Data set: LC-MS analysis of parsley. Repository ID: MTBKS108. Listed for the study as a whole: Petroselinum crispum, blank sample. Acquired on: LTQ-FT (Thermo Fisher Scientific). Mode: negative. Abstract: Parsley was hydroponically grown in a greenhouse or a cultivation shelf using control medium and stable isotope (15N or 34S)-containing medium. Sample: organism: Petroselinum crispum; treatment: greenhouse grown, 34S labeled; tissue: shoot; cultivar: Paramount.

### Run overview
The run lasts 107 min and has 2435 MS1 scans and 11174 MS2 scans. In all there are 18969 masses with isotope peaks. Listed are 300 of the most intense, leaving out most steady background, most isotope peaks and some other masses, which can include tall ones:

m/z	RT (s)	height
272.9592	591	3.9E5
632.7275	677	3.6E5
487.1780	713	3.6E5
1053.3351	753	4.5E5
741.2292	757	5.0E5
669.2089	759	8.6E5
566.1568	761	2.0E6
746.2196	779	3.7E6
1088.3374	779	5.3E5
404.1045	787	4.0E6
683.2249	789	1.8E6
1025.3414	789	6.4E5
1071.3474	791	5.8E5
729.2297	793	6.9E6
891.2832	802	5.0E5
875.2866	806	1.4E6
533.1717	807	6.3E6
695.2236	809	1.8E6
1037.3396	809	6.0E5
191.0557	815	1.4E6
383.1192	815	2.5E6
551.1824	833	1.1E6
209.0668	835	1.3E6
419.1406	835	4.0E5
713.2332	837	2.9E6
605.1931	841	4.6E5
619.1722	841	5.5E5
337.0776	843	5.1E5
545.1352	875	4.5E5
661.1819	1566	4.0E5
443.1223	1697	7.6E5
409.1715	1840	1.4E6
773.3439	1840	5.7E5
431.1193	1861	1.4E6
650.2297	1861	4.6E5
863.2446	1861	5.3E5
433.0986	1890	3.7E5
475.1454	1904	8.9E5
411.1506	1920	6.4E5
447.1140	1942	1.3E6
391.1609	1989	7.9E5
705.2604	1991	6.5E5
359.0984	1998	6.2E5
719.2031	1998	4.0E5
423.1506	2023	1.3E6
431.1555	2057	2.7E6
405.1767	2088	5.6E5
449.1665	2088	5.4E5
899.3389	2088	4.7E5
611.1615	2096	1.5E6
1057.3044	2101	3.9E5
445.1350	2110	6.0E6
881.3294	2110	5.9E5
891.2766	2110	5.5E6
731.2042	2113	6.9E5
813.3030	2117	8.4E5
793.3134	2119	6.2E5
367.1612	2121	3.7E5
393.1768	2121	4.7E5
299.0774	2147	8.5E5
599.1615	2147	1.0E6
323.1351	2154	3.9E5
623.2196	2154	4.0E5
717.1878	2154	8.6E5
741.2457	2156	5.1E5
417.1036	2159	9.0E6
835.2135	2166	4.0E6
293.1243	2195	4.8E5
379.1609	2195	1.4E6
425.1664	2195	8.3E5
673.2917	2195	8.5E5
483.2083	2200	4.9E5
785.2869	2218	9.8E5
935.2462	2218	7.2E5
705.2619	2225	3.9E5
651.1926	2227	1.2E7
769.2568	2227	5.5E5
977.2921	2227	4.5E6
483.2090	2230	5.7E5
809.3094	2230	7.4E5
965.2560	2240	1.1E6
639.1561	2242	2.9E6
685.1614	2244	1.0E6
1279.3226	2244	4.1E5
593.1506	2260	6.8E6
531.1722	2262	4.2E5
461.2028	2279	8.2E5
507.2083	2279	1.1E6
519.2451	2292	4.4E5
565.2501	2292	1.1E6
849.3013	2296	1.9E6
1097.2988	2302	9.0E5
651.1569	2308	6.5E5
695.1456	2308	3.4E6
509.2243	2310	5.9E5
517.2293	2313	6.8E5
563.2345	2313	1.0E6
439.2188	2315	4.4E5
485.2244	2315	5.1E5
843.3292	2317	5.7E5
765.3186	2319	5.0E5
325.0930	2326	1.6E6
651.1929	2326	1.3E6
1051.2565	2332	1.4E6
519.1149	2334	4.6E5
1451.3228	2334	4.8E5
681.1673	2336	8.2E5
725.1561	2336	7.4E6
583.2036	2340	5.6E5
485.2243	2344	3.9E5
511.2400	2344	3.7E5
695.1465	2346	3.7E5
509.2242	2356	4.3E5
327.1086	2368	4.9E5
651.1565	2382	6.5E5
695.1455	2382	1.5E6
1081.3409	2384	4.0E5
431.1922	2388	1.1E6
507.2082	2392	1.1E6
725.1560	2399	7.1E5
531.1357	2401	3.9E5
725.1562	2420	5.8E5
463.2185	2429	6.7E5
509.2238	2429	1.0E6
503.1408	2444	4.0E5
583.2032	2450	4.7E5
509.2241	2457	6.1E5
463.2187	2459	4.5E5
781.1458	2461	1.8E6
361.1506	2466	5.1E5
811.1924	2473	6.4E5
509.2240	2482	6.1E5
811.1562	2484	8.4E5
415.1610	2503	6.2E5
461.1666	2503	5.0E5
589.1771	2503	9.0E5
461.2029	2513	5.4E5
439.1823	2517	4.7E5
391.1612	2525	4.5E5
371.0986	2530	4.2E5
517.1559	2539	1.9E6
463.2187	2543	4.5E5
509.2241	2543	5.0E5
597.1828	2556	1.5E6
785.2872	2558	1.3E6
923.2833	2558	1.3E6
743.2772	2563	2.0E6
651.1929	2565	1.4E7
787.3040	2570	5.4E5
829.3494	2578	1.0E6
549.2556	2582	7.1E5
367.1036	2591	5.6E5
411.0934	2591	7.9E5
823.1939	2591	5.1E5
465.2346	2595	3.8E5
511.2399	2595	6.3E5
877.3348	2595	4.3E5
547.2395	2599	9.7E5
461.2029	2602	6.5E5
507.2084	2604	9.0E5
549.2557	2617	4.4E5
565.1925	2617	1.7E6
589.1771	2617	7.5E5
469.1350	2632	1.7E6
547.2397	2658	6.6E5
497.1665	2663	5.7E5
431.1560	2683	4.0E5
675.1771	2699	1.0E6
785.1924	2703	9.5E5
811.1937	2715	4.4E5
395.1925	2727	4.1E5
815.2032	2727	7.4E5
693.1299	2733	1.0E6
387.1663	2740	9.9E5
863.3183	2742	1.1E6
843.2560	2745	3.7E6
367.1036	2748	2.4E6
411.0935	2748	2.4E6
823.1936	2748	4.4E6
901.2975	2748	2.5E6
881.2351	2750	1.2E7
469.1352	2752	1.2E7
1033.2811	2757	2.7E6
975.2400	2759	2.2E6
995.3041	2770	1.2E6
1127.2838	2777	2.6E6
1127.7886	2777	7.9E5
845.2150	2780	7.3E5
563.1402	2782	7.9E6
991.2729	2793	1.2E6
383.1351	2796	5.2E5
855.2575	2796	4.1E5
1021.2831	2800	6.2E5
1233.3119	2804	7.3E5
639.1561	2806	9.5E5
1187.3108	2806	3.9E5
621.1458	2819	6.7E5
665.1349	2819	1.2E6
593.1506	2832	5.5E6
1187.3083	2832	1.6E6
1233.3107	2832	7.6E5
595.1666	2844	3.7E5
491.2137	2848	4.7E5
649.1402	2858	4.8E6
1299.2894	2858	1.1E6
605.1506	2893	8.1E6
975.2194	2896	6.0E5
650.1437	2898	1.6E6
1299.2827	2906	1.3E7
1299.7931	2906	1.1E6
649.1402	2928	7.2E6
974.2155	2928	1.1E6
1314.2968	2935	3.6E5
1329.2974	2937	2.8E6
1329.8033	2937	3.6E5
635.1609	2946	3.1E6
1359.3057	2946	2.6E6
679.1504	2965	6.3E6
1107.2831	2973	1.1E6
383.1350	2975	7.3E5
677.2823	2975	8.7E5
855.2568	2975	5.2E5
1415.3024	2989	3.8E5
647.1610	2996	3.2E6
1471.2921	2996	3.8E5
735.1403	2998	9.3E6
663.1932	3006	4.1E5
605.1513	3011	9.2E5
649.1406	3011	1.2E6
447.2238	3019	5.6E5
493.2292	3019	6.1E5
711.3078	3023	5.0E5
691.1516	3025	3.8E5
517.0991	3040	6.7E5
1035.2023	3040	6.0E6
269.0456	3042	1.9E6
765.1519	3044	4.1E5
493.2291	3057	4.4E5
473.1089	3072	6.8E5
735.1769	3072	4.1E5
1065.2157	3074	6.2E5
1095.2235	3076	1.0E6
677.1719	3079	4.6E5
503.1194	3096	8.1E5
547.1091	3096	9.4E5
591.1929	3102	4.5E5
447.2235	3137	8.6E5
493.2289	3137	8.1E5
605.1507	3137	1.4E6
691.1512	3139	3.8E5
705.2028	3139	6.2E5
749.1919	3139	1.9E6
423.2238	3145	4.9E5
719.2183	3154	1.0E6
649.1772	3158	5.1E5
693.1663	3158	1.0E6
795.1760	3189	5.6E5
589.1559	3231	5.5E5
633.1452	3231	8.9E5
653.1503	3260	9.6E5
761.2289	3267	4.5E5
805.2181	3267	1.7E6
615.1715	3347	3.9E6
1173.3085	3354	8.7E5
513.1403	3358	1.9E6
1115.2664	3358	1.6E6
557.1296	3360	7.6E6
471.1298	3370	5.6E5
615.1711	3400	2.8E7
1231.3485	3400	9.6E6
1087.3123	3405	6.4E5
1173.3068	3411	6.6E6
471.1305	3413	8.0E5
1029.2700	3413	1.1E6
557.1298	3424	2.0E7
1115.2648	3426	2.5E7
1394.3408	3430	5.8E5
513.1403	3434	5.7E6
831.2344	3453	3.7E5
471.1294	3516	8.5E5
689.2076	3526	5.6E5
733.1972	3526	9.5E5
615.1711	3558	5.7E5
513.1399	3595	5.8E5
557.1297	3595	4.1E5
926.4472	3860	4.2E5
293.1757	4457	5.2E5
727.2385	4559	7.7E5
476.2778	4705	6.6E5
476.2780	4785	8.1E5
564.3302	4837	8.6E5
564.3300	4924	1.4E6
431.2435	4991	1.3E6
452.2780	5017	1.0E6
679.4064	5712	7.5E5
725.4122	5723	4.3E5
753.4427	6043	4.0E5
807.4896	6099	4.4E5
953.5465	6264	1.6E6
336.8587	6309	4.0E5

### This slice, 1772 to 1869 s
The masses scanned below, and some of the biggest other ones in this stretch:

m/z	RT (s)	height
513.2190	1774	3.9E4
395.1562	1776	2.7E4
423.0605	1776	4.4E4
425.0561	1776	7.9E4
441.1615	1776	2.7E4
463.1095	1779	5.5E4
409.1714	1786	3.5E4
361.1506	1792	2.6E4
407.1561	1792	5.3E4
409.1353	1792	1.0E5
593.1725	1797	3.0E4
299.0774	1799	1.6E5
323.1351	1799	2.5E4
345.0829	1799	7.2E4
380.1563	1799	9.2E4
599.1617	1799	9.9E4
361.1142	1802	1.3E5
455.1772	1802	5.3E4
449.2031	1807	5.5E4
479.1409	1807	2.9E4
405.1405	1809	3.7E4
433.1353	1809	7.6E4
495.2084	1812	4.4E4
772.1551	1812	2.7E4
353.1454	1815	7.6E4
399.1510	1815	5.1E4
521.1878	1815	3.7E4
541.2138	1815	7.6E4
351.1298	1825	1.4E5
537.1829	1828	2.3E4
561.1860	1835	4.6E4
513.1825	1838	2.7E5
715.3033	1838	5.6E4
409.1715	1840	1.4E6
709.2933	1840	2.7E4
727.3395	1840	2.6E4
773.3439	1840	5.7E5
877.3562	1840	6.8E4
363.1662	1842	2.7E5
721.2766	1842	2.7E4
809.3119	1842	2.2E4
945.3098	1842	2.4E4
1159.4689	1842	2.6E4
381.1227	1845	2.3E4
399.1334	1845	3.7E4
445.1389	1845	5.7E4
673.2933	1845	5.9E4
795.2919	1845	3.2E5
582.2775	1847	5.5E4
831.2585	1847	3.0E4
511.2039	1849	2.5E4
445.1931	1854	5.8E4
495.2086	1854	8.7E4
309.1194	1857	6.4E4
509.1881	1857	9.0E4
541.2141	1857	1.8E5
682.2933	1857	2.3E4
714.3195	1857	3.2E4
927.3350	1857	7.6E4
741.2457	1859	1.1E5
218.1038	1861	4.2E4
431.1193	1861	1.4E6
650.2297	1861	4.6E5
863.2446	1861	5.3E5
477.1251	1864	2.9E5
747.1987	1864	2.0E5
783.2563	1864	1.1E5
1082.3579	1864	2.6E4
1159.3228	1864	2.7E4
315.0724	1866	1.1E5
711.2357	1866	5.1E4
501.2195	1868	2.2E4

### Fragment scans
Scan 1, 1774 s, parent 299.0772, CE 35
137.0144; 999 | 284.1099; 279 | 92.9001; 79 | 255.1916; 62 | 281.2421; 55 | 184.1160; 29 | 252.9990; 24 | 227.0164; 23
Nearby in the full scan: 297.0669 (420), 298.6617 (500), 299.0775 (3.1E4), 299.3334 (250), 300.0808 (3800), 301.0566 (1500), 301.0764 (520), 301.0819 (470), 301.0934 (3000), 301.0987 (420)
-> Composition C13H15O8-; not identified further. A better scan would help confirm this. Much of the strong signal is not assigned to this ion.

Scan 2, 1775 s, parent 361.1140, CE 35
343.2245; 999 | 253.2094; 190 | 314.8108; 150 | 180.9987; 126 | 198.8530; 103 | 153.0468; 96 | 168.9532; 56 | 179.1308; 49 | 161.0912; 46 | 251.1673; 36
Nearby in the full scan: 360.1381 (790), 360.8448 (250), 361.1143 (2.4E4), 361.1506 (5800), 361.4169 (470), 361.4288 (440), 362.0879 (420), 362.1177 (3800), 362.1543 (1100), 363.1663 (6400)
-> Composition C15H21O10-; not identified further. A better scan would help confirm this. Much of the strong signal is not assigned to this ion.

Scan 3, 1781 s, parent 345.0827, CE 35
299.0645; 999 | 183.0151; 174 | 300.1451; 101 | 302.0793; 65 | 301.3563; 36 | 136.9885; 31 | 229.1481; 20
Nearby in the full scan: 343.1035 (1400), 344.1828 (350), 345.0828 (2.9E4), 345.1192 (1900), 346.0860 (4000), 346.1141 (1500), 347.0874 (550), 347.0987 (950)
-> Best ion formula, uncertain: C14H17O10-. Another ion of the same compound would help confirm this. Much of the strong signal is not assigned to this ion.

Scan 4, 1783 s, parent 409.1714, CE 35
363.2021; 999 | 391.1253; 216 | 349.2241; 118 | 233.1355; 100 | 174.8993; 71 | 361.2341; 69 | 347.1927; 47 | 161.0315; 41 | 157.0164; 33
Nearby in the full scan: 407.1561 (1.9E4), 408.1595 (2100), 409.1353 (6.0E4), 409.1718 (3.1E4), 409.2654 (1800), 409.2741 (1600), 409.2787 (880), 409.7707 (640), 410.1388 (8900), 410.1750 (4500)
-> Best ion formula, uncertain: C17H29O11-. A better scan would help confirm this. Much of the strong signal is not assigned to this ion. The spectrum may be mixed.

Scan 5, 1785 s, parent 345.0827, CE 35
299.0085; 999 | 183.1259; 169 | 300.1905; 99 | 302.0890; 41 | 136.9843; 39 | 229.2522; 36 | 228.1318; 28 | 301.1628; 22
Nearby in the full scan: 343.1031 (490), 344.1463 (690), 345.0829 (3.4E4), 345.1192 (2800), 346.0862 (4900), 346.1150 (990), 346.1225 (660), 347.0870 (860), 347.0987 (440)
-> Best ion formula, uncertain: C14H17O10-. Another ion of the same compound would help confirm this. Much of the strong signal is not assigned to this ion.

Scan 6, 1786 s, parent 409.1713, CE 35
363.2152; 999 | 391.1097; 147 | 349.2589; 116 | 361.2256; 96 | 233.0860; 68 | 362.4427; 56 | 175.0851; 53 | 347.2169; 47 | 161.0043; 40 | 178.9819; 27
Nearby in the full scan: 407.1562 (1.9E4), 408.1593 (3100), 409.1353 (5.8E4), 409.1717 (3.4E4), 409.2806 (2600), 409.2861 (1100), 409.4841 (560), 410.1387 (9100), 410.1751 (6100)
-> Best ion formula, uncertain: C17H29O11-. A better scan would help confirm this. Much of the strong signal is not assigned to this ion. The spectrum may be mixed.

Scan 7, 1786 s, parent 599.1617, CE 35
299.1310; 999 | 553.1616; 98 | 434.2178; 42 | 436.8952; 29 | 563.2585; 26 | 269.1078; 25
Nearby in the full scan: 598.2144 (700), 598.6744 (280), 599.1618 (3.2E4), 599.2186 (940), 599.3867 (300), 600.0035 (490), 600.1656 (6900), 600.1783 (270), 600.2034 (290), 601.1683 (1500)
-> Best ion formula, uncertain: C26H31O16-. A better scan would help confirm this.

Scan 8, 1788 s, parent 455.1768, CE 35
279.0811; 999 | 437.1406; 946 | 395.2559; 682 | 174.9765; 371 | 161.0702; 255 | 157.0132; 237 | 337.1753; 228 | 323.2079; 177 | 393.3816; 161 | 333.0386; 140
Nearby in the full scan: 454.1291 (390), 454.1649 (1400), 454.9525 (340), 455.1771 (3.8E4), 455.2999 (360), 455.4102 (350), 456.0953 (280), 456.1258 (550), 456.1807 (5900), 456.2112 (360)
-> Best ion formula, uncertain: C18H31O13-. Another ion of the same compound would help confirm this. Much of the strong signal is not assigned to this ion.

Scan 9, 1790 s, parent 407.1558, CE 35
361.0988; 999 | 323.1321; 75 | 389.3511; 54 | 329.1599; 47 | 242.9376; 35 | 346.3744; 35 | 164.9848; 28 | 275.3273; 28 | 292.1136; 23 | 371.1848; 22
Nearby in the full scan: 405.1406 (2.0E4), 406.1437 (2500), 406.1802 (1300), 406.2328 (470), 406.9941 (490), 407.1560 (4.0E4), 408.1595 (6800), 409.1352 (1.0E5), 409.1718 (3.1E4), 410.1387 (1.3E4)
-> Best ion formula, uncertain: C17H27O11-. A better scan would help confirm this. Much of the strong signal is not assigned to this ion.

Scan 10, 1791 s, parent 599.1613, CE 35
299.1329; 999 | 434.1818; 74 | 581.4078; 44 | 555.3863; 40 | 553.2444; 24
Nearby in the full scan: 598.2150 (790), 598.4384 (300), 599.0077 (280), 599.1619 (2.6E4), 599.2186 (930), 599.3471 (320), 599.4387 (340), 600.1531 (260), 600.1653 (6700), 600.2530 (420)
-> Best ion formula, uncertain: C26H31O16-.

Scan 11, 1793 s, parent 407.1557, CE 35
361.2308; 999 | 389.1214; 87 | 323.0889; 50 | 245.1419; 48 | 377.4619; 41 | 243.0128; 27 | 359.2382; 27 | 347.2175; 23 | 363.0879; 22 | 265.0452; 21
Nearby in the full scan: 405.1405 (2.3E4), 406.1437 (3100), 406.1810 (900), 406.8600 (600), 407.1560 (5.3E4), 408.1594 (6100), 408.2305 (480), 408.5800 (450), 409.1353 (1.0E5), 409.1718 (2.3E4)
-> Best ion formula, uncertain: C17H27O11-. A better scan would help confirm this. Much of the strong signal is not assigned to this ion.

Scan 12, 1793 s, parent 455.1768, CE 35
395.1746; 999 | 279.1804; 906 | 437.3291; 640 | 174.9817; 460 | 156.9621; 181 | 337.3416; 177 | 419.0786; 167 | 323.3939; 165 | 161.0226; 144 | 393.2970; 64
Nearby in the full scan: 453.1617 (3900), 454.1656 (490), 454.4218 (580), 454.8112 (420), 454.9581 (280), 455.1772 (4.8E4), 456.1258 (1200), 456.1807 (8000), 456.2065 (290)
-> Best ion formula, uncertain: C18H31O13-. Another ion of the same compound would help confirm this.

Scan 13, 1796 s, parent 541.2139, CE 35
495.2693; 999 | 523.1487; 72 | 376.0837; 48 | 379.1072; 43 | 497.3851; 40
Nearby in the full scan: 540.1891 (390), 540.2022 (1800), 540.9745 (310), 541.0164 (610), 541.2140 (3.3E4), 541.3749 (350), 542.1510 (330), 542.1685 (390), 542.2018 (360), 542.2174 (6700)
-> Best ion formula, uncertain: C22H37O15-. A better scan would help confirm this. Much of the strong signal is not assigned to this ion.

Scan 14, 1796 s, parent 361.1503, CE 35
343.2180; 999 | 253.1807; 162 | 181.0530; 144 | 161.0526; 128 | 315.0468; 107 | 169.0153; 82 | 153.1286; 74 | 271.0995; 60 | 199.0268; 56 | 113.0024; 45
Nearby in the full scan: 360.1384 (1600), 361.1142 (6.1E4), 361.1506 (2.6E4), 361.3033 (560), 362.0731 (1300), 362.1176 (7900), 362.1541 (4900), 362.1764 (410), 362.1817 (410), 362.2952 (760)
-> Best ion formula, uncertain: C16H25O9-. Another ion of the same compound would help confirm this. Much of the strong signal is not assigned to this ion. The spectrum may be mixed.

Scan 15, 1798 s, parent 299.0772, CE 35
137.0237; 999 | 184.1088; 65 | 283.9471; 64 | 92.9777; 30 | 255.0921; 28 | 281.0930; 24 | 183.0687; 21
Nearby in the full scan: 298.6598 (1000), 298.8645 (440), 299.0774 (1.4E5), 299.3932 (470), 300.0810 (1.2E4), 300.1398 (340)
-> Best ion formula, uncertain: C13H15O8-.
Candidates for C13H16O8 [M-H]-, with the chance of each:
  0.08 glucosyl salicylate, O=C(OC1OC(CO)C(O)C(O)C1O)c1ccccc1O
  0.03 1-(4-Hydroxybenzoyl)glucose, O=C(OC1OC(CO)C(O)C(O)C1O)c1ccc(O)cc1
  0.03 O=C(O)c1cccc(OC2OC(CO)C(O)C(O)C2O)c1
  0.86 not listed
Annotated peaks:
  137.0237 = C7H5O3-

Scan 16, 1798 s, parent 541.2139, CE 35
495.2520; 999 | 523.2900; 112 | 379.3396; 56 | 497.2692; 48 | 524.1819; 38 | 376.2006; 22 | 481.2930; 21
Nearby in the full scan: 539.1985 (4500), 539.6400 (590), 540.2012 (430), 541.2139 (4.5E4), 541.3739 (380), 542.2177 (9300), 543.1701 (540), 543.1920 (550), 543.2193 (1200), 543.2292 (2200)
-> Best ion formula, uncertain: C22H37O15-. A better scan would help confirm this. Much of the strong signal is not assigned to this ion.

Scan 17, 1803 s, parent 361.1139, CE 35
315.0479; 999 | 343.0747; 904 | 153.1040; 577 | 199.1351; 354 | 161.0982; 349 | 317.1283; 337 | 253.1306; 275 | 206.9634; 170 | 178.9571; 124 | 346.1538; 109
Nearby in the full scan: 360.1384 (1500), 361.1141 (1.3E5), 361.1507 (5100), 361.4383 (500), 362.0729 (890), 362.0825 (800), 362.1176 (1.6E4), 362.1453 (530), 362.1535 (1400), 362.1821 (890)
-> Composition C15H21O10-; not identified further. A better scan would help confirm this. Much of the strong signal is not assigned to this ion.

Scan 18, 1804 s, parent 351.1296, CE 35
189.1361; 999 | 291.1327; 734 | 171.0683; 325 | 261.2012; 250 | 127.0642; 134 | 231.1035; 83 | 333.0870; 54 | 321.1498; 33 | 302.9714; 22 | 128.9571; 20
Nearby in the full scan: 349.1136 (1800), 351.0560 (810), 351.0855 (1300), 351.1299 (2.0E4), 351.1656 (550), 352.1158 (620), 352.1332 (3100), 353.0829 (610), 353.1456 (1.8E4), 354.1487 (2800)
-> Best ion formula, uncertain: C14H23O10-. A better scan would help confirm this. Much of the strong signal is not assigned to this ion.

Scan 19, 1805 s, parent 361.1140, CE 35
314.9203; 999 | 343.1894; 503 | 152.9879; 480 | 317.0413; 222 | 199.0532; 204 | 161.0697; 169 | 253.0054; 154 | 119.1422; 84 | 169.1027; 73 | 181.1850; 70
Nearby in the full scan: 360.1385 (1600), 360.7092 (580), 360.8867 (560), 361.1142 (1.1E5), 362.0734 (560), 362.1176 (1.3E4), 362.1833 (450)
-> Composition C15H21O10-; not identified further. A better scan would help confirm this. Much of the strong signal is not assigned to this ion.

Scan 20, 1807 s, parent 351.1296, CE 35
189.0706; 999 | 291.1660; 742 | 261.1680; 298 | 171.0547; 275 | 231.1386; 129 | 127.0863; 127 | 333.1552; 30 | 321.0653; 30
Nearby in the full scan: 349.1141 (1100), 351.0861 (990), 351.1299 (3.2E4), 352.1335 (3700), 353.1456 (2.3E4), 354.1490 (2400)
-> Best ion formula, uncertain: C14H23O10-. A better scan would help confirm this. Much of the strong signal is not assigned to this ion.

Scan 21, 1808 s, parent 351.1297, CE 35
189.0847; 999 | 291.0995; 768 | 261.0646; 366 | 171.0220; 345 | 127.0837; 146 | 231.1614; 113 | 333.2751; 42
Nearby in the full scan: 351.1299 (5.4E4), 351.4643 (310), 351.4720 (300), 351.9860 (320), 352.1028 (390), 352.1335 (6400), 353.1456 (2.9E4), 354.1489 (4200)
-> Composition C14H23O10-; not identified further. A better scan would help confirm this. Much of the strong signal is not assigned to this ion.

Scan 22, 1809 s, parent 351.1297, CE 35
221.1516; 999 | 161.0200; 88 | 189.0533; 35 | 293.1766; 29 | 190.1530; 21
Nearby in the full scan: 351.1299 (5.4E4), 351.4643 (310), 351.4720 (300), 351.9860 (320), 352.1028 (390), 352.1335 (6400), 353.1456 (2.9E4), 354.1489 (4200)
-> Composition C14H23O10-; not identified further. A better scan would help confirm this. Much of the strong signal is not assigned to this ion.

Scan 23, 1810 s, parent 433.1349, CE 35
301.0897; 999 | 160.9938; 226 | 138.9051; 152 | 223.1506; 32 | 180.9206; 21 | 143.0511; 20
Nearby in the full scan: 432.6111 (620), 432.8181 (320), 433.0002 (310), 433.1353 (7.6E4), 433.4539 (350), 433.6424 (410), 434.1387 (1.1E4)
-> Best ion formula, uncertain: C18H25O12-. Much of the strong signal is not assigned to this ion.

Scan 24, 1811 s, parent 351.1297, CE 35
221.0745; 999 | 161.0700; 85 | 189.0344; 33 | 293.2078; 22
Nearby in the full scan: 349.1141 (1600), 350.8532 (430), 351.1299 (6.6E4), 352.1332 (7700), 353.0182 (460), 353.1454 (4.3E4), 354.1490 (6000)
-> Composition C14H23O10-; not identified further. A better scan would help confirm this. Much of the strong signal is not assigned to this ion.

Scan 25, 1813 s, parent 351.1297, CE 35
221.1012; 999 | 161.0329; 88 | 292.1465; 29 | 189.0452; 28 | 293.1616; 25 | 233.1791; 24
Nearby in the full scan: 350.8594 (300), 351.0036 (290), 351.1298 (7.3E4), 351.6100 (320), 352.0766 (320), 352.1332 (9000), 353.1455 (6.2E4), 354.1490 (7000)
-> Composition C14H23O10-; not identified further. A better scan would help confirm this.

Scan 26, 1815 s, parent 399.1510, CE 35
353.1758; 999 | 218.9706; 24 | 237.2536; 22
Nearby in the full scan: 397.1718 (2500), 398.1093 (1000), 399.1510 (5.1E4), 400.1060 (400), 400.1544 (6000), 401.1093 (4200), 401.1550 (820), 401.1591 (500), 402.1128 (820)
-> Composition C15H27O12-; not identified further. A better scan would help confirm this. Much of the strong signal is not assigned to this ion.

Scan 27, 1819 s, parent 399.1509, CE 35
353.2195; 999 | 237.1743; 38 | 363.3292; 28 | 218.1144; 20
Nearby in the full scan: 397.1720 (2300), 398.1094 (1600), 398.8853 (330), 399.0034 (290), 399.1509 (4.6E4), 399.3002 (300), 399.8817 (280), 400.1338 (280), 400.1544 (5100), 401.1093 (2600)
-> Composition C15H27O12-; not identified further. A better scan would help confirm this. Much of the strong signal is not assigned to this ion.

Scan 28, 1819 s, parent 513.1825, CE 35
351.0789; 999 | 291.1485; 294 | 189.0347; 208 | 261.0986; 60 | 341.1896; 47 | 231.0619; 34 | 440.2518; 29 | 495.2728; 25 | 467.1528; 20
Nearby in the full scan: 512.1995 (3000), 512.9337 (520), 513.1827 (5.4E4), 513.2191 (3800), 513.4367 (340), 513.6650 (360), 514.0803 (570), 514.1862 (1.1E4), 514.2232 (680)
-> Ion C20H33O15-, likely [M-H]- of C20H34O15; structure open. A better scan would help confirm this.
Annotated peaks:
  261.0986 = C11H17O7-
  351.0789 = C9H19O14-

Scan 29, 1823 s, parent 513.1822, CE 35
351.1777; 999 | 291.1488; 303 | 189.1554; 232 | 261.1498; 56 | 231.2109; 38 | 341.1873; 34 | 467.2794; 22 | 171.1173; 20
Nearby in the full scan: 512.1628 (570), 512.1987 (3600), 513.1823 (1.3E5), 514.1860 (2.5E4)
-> Composition C20H33O15-; not identified further. A better scan would help confirm this. Much of the strong signal is not assigned to this ion.

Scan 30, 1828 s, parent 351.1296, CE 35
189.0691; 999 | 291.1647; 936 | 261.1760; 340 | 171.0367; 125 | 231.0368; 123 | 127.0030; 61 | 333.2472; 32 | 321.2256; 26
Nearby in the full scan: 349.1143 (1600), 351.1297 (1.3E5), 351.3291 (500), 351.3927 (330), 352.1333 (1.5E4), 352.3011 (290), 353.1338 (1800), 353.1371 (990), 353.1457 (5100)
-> Composition C14H23O10-; not identified further. A better scan would help confirm this. Much of the strong signal is not assigned to this ion.

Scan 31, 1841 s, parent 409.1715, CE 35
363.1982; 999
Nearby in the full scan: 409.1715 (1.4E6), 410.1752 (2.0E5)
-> Composition C17H29O11-; not identified further. A better scan would help confirm this. Much of the strong signal is not assigned to this ion.

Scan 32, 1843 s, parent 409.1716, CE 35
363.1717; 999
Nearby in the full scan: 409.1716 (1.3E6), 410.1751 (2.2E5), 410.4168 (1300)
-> Composition C17H29O11-; not identified further. A better scan would help confirm this.

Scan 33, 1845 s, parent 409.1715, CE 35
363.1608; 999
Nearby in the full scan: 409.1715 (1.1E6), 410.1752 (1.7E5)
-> Composition C17H29O11-; not identified further. A better scan would help confirm this.

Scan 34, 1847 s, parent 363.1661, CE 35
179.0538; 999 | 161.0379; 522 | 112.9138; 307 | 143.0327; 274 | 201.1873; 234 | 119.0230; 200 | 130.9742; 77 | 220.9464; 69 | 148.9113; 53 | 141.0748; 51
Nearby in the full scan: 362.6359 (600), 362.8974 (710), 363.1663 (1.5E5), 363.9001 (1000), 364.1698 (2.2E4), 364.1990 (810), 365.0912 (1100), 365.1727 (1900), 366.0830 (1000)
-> Appears at about the same time as scan 31, and together they fit one molecule, C16H28O9, as [M+HCOO]- there and [M-H]- here. So this ion is probably C16H27O9-.

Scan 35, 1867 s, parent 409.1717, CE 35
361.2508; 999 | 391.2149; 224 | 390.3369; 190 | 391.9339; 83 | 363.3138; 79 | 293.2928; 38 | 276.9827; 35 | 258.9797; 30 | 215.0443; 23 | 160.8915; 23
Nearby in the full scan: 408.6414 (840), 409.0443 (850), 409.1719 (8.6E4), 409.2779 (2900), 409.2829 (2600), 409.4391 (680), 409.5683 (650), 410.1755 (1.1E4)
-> Best ion formula, uncertain: C17H29O11-. A better scan would help confirm this. Much of the strong signal is not assigned to this ion.

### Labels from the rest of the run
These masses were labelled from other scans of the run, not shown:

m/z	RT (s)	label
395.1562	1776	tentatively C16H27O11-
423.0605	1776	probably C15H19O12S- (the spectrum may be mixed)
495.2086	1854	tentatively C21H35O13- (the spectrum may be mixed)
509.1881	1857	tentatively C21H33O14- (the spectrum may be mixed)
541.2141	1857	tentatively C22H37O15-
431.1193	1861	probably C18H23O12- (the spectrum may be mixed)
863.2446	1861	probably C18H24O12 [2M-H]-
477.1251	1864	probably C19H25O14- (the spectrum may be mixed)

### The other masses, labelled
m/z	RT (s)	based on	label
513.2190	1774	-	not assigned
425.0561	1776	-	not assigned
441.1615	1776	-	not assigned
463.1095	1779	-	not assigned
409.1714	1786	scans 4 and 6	tentatively C17H29O11- (the spectrum may be mixed)
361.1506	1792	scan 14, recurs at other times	tentatively C16H25O9- (the spectrum may be mixed) (perhaps background, or a peak's tail)
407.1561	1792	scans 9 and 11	tentatively C17H27O11- (the spectrum may be mixed)
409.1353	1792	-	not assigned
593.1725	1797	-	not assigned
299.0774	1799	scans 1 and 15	probably C13H15O8- (the spectrum may be mixed)
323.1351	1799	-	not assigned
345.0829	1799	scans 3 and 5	tentatively C14H17O10- (the spectrum may be mixed)
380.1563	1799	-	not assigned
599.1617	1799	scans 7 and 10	tentatively C26H31O16-
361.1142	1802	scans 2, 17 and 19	probably C15H21O10- (the spectrum may be mixed)
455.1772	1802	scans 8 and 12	tentatively C18H31O13- (the spectrum may be mixed)
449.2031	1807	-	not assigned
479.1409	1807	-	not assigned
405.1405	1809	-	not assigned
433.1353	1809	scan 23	tentatively C18H25O12- (the spectrum may be mixed)
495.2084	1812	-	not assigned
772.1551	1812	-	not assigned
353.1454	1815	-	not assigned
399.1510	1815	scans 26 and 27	probably C15H27O12- (the spectrum may be mixed)
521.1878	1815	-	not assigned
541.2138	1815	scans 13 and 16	tentatively C22H37O15- (the spectrum may be mixed)
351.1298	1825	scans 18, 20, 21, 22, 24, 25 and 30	tentatively C14H23O10- (the spectrum may be mixed)
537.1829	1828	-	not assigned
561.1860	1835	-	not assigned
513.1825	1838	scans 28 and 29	probably C20H34O15 [M-H]-
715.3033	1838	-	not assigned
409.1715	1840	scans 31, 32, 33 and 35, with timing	probably [M+HCOO]- of the molecule that gives 363.1662 (C16H28O9)
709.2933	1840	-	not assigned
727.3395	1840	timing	probably [2M-H]- of the molecule that gives 363.1662 (C16H28O9)
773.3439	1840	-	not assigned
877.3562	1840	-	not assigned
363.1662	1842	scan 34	probably C16H27O9- (the spectrum may be mixed), which with 409.1715 and 727.3395 fits [M-H]- of C16H28O9
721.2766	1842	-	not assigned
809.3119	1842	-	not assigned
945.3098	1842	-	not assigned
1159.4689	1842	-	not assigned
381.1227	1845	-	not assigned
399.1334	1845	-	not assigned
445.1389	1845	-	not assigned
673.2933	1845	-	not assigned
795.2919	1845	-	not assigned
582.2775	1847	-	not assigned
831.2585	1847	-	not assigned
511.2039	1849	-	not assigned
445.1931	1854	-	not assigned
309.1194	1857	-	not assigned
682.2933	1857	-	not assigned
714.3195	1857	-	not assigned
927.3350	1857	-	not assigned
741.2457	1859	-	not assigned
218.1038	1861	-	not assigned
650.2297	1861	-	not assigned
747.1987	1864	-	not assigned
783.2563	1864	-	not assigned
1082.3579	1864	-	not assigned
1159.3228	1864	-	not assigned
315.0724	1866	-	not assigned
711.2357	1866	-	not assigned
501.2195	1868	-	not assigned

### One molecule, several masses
- At 1842 s, 3 masses probably come from one molecule, C16H28O9: 363.1662 [M-H]-, 409.1715 [M+HCOO]- and 727.3395 [2M-H]-.